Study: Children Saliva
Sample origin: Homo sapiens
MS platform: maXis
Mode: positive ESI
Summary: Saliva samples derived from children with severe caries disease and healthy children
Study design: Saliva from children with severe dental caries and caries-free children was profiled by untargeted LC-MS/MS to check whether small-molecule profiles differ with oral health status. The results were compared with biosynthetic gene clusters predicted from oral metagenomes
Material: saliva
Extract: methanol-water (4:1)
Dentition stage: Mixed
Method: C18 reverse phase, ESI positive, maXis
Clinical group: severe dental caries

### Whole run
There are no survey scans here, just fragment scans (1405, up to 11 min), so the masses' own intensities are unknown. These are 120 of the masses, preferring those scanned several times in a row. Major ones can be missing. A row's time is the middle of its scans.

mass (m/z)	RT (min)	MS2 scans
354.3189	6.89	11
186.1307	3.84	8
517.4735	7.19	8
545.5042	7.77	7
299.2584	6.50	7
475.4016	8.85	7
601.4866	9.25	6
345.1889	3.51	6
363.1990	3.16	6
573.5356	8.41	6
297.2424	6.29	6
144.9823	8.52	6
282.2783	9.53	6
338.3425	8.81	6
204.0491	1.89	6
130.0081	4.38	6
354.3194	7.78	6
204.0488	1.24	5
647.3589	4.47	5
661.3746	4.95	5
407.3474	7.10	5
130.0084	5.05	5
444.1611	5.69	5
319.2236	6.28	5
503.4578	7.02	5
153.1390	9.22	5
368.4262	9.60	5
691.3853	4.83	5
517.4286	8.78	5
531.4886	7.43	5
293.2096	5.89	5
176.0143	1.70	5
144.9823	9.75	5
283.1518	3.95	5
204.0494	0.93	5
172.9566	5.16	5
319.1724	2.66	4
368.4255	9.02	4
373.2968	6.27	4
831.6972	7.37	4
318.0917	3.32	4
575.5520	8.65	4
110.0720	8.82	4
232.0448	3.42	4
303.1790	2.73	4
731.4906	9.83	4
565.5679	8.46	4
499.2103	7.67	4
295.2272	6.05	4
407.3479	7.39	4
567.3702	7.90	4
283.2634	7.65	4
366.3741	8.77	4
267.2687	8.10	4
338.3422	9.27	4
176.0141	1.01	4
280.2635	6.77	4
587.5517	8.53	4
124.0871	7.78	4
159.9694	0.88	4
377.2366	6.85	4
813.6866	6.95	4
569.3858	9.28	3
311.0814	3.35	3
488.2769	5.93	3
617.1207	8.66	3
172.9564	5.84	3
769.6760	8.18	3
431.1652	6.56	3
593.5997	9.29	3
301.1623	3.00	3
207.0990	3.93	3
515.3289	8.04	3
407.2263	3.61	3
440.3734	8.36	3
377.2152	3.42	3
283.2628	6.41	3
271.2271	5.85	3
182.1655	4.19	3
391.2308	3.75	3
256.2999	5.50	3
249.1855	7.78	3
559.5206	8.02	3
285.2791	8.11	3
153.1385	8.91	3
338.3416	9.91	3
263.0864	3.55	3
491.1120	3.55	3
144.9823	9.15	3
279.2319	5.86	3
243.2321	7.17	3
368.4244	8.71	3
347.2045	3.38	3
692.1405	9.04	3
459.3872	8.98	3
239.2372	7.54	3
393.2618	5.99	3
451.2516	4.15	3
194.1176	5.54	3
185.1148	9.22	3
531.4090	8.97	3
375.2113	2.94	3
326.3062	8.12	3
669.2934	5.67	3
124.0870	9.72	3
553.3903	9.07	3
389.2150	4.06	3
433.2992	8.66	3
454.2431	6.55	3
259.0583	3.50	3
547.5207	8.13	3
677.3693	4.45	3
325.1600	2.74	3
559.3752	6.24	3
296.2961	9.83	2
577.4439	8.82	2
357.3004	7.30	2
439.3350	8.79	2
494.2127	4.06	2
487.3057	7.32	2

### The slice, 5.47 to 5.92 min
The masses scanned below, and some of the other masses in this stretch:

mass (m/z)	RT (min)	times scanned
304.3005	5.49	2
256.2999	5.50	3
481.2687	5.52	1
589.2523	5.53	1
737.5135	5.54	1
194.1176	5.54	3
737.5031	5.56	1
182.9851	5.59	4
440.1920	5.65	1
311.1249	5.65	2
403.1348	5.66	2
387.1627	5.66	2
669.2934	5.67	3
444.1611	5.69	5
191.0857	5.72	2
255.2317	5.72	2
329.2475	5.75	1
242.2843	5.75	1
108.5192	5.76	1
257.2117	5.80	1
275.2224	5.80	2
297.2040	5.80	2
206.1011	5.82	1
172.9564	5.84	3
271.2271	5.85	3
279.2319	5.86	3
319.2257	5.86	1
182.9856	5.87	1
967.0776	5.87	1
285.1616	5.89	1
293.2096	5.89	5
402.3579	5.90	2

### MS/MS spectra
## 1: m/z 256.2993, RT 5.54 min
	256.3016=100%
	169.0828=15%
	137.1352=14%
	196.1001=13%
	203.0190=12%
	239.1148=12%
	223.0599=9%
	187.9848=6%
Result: Ion formula probably C17H38N+. A better scan would help confirm this.

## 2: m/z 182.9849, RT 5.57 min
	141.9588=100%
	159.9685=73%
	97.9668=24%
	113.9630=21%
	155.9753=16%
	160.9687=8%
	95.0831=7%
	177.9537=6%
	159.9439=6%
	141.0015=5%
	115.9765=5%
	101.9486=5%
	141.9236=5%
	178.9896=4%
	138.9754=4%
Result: Likely inorganic or metal-containing ion. (p = 0.80)

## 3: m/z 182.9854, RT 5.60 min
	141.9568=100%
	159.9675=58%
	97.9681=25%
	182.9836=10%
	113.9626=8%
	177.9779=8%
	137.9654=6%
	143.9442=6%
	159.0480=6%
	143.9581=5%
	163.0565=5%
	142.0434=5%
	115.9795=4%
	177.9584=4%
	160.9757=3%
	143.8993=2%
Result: Likely inorganic or metal-containing ion. (p = 0.80)

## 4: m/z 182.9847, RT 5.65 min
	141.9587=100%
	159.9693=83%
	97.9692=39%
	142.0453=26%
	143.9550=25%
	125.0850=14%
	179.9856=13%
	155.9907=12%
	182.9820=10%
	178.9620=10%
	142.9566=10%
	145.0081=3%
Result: Likely inorganic or metal-containing ion. A better scan would help confirm this. (p = 0.75)

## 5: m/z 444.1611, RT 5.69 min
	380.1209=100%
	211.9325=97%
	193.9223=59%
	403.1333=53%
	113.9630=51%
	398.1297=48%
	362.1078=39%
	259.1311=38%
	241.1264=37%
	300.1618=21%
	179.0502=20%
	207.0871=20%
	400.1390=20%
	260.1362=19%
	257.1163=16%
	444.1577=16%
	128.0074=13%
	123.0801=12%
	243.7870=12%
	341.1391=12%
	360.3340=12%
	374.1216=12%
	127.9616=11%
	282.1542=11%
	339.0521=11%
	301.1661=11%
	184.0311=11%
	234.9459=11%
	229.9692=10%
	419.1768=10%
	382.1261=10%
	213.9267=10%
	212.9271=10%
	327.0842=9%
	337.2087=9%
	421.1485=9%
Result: Tentative formulas, best first: C14H32NNaO11P+, score 0.13. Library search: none.

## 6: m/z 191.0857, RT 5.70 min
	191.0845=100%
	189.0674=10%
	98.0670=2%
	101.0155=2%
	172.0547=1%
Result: Composition C15H11+; not identified further. A better scan would help confirm this.

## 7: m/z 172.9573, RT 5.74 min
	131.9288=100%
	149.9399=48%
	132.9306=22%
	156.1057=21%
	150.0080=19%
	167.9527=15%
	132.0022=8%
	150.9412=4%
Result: Likely inorganic or metal-containing ion. (p = 0.80)

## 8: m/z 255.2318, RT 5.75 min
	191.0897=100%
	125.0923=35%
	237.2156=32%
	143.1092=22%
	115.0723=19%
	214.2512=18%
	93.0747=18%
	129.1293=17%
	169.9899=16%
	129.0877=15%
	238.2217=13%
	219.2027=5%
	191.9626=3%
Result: Ion formula probably C16H31O2+. Some main peaks are unassigned, so the spectrum may be mixed.

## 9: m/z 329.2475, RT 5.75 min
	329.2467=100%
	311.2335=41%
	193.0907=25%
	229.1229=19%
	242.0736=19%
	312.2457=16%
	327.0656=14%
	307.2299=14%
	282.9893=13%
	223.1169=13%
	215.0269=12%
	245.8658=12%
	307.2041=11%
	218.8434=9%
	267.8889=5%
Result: Ion formula probably C22H33O2+.

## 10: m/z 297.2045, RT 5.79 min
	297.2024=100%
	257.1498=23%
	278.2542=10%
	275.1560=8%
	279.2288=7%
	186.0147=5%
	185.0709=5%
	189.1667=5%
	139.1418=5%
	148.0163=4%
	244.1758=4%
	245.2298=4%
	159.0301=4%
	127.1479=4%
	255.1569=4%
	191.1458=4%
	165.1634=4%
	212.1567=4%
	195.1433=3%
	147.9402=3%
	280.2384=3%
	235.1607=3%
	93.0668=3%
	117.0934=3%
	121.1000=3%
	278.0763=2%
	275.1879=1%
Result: Composition C15H30NaO4+; not identified further. This ion alone may not settle the call.

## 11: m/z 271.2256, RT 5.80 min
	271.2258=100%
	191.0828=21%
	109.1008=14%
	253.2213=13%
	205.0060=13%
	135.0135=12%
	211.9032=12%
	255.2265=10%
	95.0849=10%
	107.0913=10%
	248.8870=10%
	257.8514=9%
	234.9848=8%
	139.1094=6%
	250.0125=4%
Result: Ion formula probably C16H31O3+. A better scan would help confirm this.

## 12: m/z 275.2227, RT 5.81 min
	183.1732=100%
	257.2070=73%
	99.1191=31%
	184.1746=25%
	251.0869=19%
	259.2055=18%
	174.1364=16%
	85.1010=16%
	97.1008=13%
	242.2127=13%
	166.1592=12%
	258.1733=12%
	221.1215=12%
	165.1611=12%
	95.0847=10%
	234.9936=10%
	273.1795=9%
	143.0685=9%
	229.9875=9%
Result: A weak lead: MG 12:0, C15H30O4, [M+H]+. Some main peaks are unassigned, so the spectrum may be mixed.

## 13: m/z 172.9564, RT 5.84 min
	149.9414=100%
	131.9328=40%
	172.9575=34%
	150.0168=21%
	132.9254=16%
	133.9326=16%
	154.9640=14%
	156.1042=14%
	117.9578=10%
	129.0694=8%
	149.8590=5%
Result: Likely inorganic or metal-containing ion. (p = 0.80)

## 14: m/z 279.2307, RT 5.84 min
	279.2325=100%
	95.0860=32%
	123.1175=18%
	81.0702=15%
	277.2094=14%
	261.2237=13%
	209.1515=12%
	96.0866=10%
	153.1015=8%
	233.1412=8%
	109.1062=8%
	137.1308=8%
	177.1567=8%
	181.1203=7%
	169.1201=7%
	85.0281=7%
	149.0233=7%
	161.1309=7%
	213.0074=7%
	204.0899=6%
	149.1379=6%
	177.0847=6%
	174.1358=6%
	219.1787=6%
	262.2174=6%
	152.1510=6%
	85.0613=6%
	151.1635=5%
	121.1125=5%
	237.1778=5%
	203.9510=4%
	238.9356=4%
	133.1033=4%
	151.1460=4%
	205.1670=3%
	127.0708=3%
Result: Ion formula probably C18H31O2+.

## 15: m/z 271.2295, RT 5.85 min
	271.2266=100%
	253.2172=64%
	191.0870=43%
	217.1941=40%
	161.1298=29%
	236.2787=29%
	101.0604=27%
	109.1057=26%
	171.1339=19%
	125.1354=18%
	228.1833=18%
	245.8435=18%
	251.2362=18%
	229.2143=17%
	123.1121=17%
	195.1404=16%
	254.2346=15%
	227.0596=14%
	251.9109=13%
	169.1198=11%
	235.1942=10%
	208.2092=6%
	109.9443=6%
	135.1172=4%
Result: Precursor loses H2O to 253.2172. Low-mass fragments fit 101.0604 C5H9O2+. Formula: undetermined. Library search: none.

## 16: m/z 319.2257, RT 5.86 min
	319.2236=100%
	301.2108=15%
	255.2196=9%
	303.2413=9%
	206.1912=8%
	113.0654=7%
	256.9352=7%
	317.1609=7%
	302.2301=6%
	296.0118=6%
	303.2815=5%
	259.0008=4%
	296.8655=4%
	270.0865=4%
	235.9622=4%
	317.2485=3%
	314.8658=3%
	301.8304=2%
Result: Ion formula probably C18H32NaO3+. This ion alone may not settle the call.

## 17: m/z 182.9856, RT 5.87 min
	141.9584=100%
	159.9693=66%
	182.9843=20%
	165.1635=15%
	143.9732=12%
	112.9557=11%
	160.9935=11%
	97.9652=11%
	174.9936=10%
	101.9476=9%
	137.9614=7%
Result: Likely iron adduct ion: FeC5H7N2O2+. (p = 0.70)

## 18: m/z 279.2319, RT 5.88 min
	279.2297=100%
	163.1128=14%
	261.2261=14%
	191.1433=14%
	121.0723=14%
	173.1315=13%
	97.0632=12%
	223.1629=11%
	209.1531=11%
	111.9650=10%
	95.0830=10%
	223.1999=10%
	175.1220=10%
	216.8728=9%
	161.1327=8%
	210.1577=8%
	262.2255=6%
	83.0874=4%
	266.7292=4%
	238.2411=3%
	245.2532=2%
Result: Ion formula probably C18H31O2+.

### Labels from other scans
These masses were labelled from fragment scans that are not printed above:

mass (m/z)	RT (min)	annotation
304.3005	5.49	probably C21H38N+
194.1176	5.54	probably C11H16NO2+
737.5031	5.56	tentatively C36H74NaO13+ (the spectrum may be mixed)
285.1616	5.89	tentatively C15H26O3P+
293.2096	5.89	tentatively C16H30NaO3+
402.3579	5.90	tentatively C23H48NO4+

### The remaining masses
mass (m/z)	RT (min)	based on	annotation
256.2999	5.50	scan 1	tentatively C17H38N+
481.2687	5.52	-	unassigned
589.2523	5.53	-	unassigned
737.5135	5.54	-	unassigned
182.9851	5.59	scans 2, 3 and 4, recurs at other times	probably an inorganic or metal-containing ion (perhaps background, or a peak's tail)
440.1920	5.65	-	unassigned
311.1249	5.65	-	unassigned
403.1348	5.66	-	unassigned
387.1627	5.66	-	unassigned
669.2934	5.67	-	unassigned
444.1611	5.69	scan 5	unassigned
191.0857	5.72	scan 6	probably C15H11+
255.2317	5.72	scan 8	tentatively C16H31O2+ (the spectrum may be mixed)
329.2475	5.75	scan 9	tentatively C22H33O2+
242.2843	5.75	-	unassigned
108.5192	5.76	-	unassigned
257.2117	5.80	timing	probably [M+H-H2O]+ of the molecule that gives 275.2224 (tentatively MG 12:0)
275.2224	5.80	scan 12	tentatively MG 12:0, C15H30O4 [M+H]+ (the spectrum may be mixed)
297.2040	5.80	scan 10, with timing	probably [M+Na]+ of the molecule that gives 275.2224 (tentatively MG 12:0)
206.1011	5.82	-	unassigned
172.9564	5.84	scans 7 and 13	probably an inorganic or metal-containing ion
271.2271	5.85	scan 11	tentatively C16H31O3+
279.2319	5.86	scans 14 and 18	tentatively C18H31O2+
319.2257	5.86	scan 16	tentatively C18H32NaO3+
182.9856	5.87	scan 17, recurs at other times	probably an iron adduct ion (perhaps background, or a peak's tail)
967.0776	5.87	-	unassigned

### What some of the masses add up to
- At 5.80 min, 3 masses probably come from one molecule, tentatively MG 12:0 (C15H30O4): 275.2224 [M+H]+, 297.2040 [M+Na]+ and 257.2117 [M+H-H2O]+.